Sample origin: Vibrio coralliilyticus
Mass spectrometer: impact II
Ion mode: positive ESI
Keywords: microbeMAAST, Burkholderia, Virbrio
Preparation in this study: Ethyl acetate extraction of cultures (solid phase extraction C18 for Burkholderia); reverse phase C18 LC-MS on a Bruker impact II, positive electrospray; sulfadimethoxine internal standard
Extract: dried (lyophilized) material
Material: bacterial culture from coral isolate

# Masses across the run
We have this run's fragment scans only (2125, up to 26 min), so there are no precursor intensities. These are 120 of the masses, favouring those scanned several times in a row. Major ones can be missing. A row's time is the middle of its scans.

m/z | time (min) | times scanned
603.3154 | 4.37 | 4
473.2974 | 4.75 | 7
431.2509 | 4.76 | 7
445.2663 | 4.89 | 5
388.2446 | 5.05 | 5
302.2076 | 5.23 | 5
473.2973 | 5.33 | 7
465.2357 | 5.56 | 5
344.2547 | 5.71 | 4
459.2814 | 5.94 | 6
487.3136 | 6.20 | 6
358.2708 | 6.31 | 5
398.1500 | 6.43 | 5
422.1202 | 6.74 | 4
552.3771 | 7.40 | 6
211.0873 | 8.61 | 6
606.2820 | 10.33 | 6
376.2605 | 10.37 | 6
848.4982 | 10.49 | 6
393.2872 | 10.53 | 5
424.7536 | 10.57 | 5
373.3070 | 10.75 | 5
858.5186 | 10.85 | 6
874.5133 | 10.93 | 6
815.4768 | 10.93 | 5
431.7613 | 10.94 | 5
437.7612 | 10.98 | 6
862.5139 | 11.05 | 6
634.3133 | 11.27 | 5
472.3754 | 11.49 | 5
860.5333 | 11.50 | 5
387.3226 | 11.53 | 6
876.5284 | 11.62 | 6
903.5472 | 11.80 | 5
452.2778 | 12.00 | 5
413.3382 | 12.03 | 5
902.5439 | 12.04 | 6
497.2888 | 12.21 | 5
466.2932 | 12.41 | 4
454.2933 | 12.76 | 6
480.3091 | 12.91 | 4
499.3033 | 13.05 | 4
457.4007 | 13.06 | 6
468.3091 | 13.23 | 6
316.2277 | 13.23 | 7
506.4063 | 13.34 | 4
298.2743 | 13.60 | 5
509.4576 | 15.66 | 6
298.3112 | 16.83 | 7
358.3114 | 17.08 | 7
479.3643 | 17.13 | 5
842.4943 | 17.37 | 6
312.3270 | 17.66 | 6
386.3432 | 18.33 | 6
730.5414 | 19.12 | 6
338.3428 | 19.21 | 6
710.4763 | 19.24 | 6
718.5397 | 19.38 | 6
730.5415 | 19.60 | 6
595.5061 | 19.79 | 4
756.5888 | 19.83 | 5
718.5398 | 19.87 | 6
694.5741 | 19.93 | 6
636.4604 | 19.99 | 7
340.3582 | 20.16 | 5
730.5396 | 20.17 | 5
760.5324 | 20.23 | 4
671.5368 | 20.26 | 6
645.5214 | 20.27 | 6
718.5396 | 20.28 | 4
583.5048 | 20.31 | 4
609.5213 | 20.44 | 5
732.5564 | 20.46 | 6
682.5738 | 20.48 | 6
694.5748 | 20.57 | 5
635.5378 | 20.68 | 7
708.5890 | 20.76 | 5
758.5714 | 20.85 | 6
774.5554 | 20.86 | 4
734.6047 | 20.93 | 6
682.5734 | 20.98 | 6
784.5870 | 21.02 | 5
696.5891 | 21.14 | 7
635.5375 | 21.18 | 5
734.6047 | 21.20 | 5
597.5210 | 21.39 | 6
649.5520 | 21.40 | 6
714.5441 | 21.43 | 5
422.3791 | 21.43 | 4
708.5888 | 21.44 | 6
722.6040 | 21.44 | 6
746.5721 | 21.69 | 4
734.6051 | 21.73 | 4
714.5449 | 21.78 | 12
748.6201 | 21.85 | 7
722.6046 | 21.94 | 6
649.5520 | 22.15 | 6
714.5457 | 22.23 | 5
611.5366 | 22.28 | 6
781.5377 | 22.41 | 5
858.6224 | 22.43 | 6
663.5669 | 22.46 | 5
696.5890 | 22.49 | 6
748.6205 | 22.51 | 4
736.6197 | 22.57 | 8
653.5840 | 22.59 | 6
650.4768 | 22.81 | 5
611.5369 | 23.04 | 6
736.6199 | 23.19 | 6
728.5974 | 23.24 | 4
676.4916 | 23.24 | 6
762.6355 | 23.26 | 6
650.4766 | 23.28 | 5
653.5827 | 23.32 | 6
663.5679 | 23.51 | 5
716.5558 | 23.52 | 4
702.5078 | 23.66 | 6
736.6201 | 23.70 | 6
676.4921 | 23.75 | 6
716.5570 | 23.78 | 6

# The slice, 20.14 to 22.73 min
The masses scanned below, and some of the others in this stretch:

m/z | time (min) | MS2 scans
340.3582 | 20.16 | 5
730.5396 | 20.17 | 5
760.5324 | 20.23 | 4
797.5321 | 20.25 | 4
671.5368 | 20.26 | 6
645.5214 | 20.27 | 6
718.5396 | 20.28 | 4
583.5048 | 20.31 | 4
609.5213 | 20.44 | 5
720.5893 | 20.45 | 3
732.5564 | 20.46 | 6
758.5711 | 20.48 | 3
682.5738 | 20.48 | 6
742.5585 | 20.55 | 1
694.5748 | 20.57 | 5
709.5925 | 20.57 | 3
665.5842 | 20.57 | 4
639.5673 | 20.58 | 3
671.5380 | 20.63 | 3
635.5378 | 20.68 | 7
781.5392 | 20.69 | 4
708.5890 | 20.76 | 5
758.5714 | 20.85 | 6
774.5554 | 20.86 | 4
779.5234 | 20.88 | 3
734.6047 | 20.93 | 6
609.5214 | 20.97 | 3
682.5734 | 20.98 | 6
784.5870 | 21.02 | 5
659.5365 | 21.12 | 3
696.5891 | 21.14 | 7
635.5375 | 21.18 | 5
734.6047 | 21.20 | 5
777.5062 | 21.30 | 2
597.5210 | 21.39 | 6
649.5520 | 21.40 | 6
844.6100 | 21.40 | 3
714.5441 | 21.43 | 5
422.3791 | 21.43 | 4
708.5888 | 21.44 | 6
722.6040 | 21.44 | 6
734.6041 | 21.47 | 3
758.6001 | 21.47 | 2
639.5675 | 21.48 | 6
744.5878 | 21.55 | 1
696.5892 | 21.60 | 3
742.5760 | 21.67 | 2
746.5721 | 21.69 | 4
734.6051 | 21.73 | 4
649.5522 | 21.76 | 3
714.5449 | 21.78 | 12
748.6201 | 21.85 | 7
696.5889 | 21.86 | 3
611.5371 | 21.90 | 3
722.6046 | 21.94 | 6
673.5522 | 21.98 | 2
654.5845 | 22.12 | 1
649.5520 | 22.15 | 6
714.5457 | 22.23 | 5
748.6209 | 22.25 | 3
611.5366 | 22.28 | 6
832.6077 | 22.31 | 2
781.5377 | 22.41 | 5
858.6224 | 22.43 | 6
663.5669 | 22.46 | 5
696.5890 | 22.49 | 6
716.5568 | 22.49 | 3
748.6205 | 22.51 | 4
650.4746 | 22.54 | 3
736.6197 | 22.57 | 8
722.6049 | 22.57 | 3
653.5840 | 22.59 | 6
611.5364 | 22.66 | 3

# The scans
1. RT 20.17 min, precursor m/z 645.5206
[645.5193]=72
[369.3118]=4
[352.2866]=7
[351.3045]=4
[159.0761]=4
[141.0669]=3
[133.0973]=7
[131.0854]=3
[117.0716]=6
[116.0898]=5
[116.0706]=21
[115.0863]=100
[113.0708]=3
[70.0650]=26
[M+H]+ of C39H68N2O5; a weak lead is CCC=CCC=CCC=CCC=CCCCCC(=O)OC(CCCCCCCC)CCCCCCC(=O)NC(CCCN)C(=O)O or something close to it. Confidence 0.56. Class: Carboxylic acids and derivatives.
Assigned peaks: 645.5193 precursor; 369.3118 C21H41N2O3+; 159.0761 C6H11N2O3+; 133.0973 C5H13N2O2+; 116.0706 C5H10NO2+; 115.0863 C5H11N2O+; 70.0650 C4H8N+

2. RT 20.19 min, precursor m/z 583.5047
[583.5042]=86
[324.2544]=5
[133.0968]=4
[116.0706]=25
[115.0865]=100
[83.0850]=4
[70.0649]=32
[M+H]+ of C34H66N2O5; a weak lead is CCCCCCCCCCCCCCC(=O)OC(CCCCCC)CCCCCCC(=O)NC(CCCN)C(=O)O or something close to it. Confidence 0.53. Class: Carboxylic acids and derivatives.
Ranked candidates for C34H66N2O5 [M+H]+: CCCCCCCCCCCCCCC(=O)OC(CCCCCC)CCCCCCC(=O)NC(CCCN)C(=O)O: 0.15; CCCCCCCCCCCC(CC(=O)NC(CCCN)C(=O)O)OC(=O)CCCCCCCCCCCC(C)C (in silico): 0.05; not listed: 0.80
Assigned peaks: 583.5042 precursor; 133.0968 C5H13N2O2+; 116.0706 C5H10NO2+; 115.0865 C5H11N2O+; 83.0850 C6H11+; 70.0649 C4H8N+

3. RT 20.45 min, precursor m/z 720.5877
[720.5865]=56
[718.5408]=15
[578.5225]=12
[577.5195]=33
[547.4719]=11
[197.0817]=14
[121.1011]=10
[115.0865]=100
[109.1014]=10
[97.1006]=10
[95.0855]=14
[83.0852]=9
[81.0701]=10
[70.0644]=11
By mass alone: 121.1011 C9H13+, 115.0865 C5H11N2O+, 109.1014 C8H13+, 97.1006 C7H13+, 95.0855 C7H11+, 83.0852 C6H11+, 81.0701 C6H9+, 70.0644 C4H8N+. Formula: undetermined. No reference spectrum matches.

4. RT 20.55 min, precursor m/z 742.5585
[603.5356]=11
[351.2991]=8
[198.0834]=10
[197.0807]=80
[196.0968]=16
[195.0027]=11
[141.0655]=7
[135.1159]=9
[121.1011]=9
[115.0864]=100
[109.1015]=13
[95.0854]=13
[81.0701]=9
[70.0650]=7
By mass alone: 141.0655 C6H9N2O2+, 121.1011 C9H13+, 115.0864 C5H11N2O+, 109.1015 C8H13+, 95.0854 C7H11+, 81.0701 C6H9+, 70.0650 C4H8N+. Formula: undetermined. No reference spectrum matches.

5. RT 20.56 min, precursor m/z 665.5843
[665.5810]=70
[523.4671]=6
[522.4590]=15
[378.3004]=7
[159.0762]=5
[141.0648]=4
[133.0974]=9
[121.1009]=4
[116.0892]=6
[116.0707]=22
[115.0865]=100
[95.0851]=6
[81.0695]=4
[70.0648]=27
[M+H]+ of C40H76N2O5; a weak lead is CCCCCCCCCC=CCCCCCCCCCC(=O)OC(CCCCCC)CCCCCCC(=O)NC(CCCN)C(=O)O or something close to it. Confidence 0.52. Class: Carboxylic acids and derivatives.
Assigned peaks: 665.5810 precursor; 378.3004 C23H40NO3+; 159.0762 C6H11N2O3+; 133.0974 C5H13N2O2+; 116.0707 C5H10NO2+; 115.0865 C5H11N2O+; 95.0851 C7H11+; 70.0648 C4H8N+

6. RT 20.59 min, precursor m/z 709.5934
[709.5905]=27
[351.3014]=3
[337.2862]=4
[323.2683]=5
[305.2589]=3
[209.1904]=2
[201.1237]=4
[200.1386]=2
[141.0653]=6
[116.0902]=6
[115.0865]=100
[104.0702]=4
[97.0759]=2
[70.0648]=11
By mass alone: 141.0653 C6H9N2O2+, 115.0865 C5H11N2O+, 70.0648 C4H8N+. Formula: undetermined. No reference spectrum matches.

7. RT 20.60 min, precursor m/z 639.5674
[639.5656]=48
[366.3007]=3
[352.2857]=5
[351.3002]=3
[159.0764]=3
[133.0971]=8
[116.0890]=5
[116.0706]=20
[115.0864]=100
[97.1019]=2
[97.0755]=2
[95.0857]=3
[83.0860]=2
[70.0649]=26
Ion C38H75N2O5+, likely [M+H]+ of C38H74N2O5; structure open. Confidence 0.99. Class: Carboxylic acids and derivatives.
Ranked candidates for C38H74N2O5 [M+H]+: CCCCCCCCCCCCCCCCC(=O)OC(CCCCCCCCCCCCC)CC(=O)NC(CCCN)C(=O)O (in silico): 0.08; CCCCCCCCCCCCCCCCC(=O)OC(CCCCCCCC)CCCCCCC(=O)NC(CCCN)C(=O)O: 0.03; CC(C)CCCCCCCCCCCCCC(=O)OC(CCCCCCCCCCC(C)C)CC(=O)NC(CCCN)C(=O)O (in silico): 0.03; not listed: 0.86
Assigned peaks: 639.5656 precursor; 352.2857 C21H38NO3+; 133.0971 C5H13N2O2+; 116.0706 C5H10NO2+; 115.0864 C5H11N2O+; 70.0649 C4H8N+

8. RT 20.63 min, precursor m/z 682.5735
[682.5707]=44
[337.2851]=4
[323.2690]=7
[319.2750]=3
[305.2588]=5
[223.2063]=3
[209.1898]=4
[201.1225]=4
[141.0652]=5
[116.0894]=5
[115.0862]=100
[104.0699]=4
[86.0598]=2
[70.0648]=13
By mass alone: 141.0652 C6H9N2O2+, 115.0862 C5H11N2O+, 70.0648 C4H8N+. Formula candidates: C39H76N3O6+ 0.14. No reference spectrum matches.

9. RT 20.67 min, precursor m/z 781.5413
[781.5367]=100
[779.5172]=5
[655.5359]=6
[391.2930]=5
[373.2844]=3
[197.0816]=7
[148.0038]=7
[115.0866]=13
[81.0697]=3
By mass alone: 115.0866 C5H11N2O+, 81.0697 C6H9+. Formula: undetermined. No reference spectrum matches.

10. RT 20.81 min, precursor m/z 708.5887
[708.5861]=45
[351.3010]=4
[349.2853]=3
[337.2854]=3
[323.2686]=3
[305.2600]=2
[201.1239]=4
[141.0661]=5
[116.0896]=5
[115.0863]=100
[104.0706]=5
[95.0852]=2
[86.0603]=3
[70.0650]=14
By mass alone: 141.0661 C6H9N2O2+, 115.0863 C5H11N2O+, 70.0650 C4H8N+. Formula: undetermined. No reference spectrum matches.

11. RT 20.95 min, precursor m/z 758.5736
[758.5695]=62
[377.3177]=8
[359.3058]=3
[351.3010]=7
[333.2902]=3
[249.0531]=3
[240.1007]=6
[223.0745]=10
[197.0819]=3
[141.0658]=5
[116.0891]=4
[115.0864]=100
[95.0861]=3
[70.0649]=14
By mass alone: 115.0864 C5H11N2O+, 70.0649 C4H8N+. Formula: undetermined. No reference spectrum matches.

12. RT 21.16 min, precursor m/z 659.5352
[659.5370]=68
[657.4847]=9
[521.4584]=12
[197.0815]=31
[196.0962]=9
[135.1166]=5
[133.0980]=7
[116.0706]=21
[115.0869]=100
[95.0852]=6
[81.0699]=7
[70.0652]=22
[M+H]+ of C40H70N2O5; a weak lead is CCC=CCC=CCC=CCC=CCCCCCCCCCCC(=O)OC(CCCC)CCCCCC(=O)NC(CCCN)C(=O)O or something close to it. Confidence 0.51.
Ranked candidates for C40H70N2O5 [M+H]+: CCC=CCC=CCC=CCC=CCCCCCCCCCCC(=O)OC(CCCC)CCCCCC(=O)NC(CCCN)C(=O)O: 0.08; CCC=CCC=CCC=CCC=CCCC(=O)OC(CCCCCCCCCC)CCCCCCCC(=O)NC(CCCN)C(=O)O: 0.08; CCC=CCC=CC(C=CCCCCCC(=O)NC(CCCN)C(=O)O)OC(=O)CCCCCCCC=CCCCCCCCCC: 0.07; CCC=CCC=CCC=CCCCCCC(=O)OC(C=CCCCCCCCCC)CCCCCCC(=O)NC(CCCN)C(=O)O: 0.03; CCCCC=CCC=CCCCCCCCC(=O)OC(C=CCC=CCCCCC)CCCCCCC(=O)NC(CCCN)C(=O)O: 0.03; not listed: 0.71
Assigned peaks: 659.5370 precursor; 521.4584 C36H59NO+•; 197.0815 C10H13O4+; 196.0962 C10H14NO3+; 135.1166 C10H15+; 133.0980 C5H13N2O2+; 116.0706 C5H10NO2+; 115.0869 C5H11N2O+; 95.0852 C7H11+; 81.0699 C6H9+; 70.0652 C4H8N+

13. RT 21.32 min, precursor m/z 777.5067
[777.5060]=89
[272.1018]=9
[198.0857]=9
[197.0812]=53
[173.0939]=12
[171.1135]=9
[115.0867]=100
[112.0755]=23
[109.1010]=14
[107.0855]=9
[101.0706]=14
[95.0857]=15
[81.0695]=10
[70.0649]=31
By mass alone: 115.0867 C5H11N2O+, 112.0755 C6H10NO+, 109.1010 C8H13+, 107.0855 C8H11+, 101.0706 C4H9N2O+, 95.0857 C7H11+, 81.0695 C6H9+, 70.0649 C4H8N+. Possible markers: 70.0649 (proline immonium). Formula: undetermined. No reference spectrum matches.

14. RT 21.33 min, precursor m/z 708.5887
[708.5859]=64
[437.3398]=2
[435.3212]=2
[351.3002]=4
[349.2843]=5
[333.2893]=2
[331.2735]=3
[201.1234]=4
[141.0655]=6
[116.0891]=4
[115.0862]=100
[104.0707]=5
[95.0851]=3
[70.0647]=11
By mass alone: 141.0655 C6H9N2O2+, 115.0862 C5H11N2O+, 70.0647 C4H8N+. Formula candidates: C41H78N3O6+ 0.45. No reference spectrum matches.

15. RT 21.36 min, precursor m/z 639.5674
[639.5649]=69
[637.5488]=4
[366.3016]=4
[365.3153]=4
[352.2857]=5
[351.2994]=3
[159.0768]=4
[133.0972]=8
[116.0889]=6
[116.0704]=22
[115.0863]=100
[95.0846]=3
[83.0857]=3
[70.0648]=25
Ion C38H75N2O5+, likely [M+H]+ of C38H74N2O5; structure open. Confidence 0.98. Class: Carboxylic acids and derivatives.
Ranked candidates for C38H74N2O5 [M+H]+: CCCCCCCCCCCCCCCCC(=O)OC(CCCCCCCCCCCCC)CC(=O)NC(CCCN)C(=O)O (in silico): 0.08; CCCCCCCCCCCCCCCCC(=O)OC(CCCCCCCC)CCCCCCC(=O)NC(CCCN)C(=O)O: 0.03; CC(C)CCCCCCCCCCCCCC(=O)OC(CCCCCCCCCCC(C)C)CC(=O)NC(CCCN)C(=O)O (in silico): 0.03; not listed: 0.86
Assigned peaks: 639.5649 precursor; 352.2857 C21H38NO3+; 159.0768 C6H11N2O3+; 133.0972 C5H13N2O2+; 116.0704 C5H10NO2+; 115.0863 C5H11N2O+; 70.0648 C4H8N+

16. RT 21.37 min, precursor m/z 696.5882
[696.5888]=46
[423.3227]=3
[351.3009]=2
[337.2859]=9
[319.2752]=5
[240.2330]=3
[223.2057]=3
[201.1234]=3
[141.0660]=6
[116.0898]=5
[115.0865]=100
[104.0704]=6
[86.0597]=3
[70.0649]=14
Ion formula probably C40H78N3O6+. Confidence 0.64.
Assigned peaks: 696.5888 precursor; 337.2859 C20H37N2O2+; 319.2752 C20H35N2O+; 141.0660 C6H9N2O2+; 115.0865 C5H11N2O+; 104.0704 C4H10NO2+; 70.0649 C4H8N+

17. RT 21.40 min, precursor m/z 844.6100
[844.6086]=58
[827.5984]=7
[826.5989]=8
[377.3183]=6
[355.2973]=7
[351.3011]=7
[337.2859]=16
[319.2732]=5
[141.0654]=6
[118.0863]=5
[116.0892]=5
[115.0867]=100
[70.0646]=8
By mass alone: 141.0654 C6H9N2O2+, 115.0867 C5H11N2O+, 70.0646 C4H8N+. Formula: undetermined. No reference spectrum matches.

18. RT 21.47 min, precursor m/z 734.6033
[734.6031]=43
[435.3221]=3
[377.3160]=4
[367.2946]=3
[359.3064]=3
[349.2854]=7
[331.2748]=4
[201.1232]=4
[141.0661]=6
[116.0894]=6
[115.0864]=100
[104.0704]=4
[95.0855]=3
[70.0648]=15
By mass alone: 141.0661 C6H9N2O2+, 115.0864 C5H11N2O+, 70.0648 C4H8N+. Formula candidates: C43H80N3O6+ 0.18. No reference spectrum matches.

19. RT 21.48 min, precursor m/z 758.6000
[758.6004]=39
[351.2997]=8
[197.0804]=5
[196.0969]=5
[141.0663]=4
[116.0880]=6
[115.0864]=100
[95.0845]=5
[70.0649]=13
By mass alone: 115.0864 C5H11N2O+, 70.0649 C4H8N+. Formula: undetermined. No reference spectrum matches.

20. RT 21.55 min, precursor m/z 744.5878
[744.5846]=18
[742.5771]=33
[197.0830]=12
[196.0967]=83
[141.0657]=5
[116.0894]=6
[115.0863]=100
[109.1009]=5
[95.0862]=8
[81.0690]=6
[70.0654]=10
By mass alone: 141.0657 C6H9N2O2+, 115.0863 C5H11N2O+, 109.1009 C8H13+, 70.0654 C4H8N+. Formula: undetermined. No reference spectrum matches.

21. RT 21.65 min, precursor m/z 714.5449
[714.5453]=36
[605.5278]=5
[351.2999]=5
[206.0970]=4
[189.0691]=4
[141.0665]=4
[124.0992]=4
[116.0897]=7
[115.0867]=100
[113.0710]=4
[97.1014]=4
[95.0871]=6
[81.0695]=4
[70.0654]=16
By mass alone: 115.0867 C5H11N2O+, 70.0654 C4H8N+. Possible markers: 70.0654 (proline immonium). Formula: undetermined. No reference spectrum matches.

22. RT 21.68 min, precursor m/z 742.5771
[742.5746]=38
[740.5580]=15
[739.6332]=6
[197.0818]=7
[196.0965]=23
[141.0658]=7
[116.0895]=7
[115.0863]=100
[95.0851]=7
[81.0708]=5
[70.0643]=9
By mass alone: 141.0658 C6H9N2O2+, 115.0863 C5H11N2O+, 95.0851 C7H11+. Formula: undetermined. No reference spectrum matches.

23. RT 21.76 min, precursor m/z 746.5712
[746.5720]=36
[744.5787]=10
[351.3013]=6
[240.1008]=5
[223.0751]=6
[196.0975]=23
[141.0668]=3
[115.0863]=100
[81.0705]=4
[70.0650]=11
By mass alone: 115.0863 C5H11N2O+, 70.0650 C4H8N+. Formula: undetermined. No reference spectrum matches.

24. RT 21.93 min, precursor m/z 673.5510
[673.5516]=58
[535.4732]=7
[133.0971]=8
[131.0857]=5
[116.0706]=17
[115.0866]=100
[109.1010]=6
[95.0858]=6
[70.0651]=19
By mass alone: 133.0971 C5H13N2O2+, 131.0857 C10H11+, 116.0706 C5H10NO2+, 115.0866 C5H11N2O+, 109.1010 C8H13+, 95.0858 C7H11+, 70.0651 C4H8N+. Possible markers: 70.0651 (proline immonium). Formula candidates: C41H73N2O5+ 0.27. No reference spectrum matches.

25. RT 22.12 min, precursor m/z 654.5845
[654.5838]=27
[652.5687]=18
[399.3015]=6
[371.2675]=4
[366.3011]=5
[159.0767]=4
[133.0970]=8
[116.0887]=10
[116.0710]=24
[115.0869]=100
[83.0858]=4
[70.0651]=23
By mass alone: 133.0970 C5H13N2O2+, 116.0710 C5H10NO2+, 115.0869 C5H11N2O+, 70.0651 C4H8N+. Possible markers: 70.0651 (proline immonium). Formula: undetermined. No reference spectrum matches.

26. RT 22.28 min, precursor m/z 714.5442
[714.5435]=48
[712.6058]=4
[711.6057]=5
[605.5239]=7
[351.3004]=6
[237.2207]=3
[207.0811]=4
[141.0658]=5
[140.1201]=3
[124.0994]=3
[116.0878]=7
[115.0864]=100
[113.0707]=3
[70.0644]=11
By mass alone: 141.0658 C6H9N2O2+, 115.0864 C5H11N2O+, 70.0644 C4H8N+. Formula: undetermined. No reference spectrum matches.

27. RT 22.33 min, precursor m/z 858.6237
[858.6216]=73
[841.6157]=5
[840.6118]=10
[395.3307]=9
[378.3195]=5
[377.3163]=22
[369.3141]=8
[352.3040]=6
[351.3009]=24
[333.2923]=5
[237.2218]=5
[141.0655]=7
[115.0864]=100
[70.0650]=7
By mass alone: 141.0655 C6H9N2O2+, 115.0864 C5H11N2O+, 70.0650 C4H8N+. Formula: undetermined. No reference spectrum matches.

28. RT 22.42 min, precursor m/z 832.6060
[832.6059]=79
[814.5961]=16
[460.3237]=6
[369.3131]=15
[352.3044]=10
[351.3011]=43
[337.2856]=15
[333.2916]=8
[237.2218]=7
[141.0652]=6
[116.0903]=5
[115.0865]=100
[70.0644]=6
By mass alone: 141.0652 C6H9N2O2+, 115.0865 C5H11N2O+. Formula: undetermined. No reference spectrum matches.

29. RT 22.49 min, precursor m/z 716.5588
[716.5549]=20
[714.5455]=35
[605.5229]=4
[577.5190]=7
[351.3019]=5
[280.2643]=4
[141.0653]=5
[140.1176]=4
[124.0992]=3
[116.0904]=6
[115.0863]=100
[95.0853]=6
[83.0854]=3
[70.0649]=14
By mass alone: 115.0863 C5H11N2O+, 95.0853 C7H11+, 70.0649 C4H8N+. Formula: undetermined. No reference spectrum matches.

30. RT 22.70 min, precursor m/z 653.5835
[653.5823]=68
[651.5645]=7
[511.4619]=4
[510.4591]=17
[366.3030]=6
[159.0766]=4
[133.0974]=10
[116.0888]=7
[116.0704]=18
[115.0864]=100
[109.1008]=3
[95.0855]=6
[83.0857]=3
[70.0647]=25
Ion C39H77N2O5+, likely [M+H]+ of C39H76N2O5; structure open. Confidence 0.97. Class: Carboxylic acids and derivatives.
Ranked candidates for C39H76N2O5 [M+H]+: CCCCCCCCCCCCCCCCC(=O)OC(CCCCCCCCCCCCCC)CC(=O)NC(CCCN)C(=O)O: 0.15; CC(C)CCCCCCCCCCCCCC(=O)OC(CCCCCCCCCCCC(C)C)CC(=O)NC(CCCN)C(=O)O (in silico): 0.06; CCCCCCCCCCCCCCCCC(=O)OC(CCCCCCCC)CCCCCCCC(=O)NC(CCCN)C(=O)O: 0.03; not listed: 0.76
Assigned peaks: 653.5823 precursor; 133.0974 C5H13N2O2+; 116.0704 C5H10NO2+; 115.0864 C5H11N2O+; 95.0855 C7H11+; 70.0647 C4H8N+

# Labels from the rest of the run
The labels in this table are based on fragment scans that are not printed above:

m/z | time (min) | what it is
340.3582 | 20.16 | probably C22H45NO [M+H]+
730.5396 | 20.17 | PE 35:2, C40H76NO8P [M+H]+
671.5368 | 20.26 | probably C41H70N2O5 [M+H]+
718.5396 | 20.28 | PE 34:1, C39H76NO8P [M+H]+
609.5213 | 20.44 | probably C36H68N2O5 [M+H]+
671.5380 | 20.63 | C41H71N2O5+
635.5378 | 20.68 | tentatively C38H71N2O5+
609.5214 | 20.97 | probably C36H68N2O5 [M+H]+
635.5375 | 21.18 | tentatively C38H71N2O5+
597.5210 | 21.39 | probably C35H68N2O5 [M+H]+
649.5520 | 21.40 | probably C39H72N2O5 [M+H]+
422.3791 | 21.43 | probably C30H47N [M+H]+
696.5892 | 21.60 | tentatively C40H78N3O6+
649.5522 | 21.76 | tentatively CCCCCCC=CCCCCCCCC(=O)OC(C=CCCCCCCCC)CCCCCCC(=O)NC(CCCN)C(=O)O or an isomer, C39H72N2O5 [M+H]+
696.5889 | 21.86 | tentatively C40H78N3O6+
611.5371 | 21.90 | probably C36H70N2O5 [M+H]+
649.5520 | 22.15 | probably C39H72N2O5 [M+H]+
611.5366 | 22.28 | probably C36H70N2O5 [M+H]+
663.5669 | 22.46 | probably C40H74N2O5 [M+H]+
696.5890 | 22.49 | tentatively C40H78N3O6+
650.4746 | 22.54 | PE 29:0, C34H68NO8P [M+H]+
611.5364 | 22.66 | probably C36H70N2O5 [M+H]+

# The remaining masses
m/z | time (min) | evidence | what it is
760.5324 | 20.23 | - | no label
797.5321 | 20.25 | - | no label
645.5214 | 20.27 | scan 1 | tentatively CCC=CCC=CCC=CCC=CCCCCC(=O)OC(CCCCCCCC)CCCCCCC(=O)NC(CCCN)C(=O)O or an isomer, C39H68N2O5 [M+H]+
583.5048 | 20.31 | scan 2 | tentatively CCCCCCCCCCCCCCC(=O)OC(CCCCCC)CCCCCCC(=O)NC(CCCN)C(=O)O or an isomer, C34H66N2O5 [M+H]+
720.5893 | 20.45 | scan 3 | no label
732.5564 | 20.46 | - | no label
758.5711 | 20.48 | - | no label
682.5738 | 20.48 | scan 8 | no label
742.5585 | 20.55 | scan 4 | no label
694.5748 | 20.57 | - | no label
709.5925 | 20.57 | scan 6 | no label
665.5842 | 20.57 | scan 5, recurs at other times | tentatively CCCCCCCCCC=CCCCCCCCCCC(=O)OC(CCCCCC)CCCCCCC(=O)NC(CCCN)C(=O)O or an isomer, C40H76N2O5 [M+H]+ (perhaps background, or a peak's tail)
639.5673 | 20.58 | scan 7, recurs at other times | probably C38H74N2O5 [M+H]+ (perhaps background, or a peak's tail)
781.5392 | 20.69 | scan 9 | no label
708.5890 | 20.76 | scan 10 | no label
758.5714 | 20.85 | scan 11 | no label
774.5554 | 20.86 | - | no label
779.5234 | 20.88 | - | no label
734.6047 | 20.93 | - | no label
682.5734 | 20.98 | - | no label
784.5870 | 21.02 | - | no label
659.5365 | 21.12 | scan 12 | tentatively CCC=CCC=CCC=CCC=CCCCCCCCCCCC(=O)OC(CCCC)CCCCCC(=O)NC(CCCN)C(=O)O or an isomer, C40H70N2O5 [M+H]+
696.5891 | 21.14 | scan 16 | tentatively C40H78N3O6+
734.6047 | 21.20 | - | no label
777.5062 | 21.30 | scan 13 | no label
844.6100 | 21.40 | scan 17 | no label
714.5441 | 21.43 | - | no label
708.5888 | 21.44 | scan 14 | no label
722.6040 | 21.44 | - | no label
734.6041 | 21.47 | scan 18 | no label
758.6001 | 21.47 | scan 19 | no label
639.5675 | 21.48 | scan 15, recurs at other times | probably C38H74N2O5 [M+H]+ (perhaps background, or a peak's tail)
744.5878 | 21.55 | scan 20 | no label
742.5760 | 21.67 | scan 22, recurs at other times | no label (perhaps background, or a peak's tail)
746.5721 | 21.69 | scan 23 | no label
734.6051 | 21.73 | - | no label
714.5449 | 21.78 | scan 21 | no label
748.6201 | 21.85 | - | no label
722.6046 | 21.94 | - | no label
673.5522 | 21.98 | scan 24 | no label
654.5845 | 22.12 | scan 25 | no label
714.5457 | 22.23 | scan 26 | no label
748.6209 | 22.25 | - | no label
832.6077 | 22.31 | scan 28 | no label
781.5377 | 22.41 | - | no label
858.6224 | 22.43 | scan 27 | no label
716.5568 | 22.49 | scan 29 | no label
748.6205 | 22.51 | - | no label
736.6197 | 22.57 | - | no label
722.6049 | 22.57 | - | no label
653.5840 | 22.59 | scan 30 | probably C39H76N2O5 [M+H]+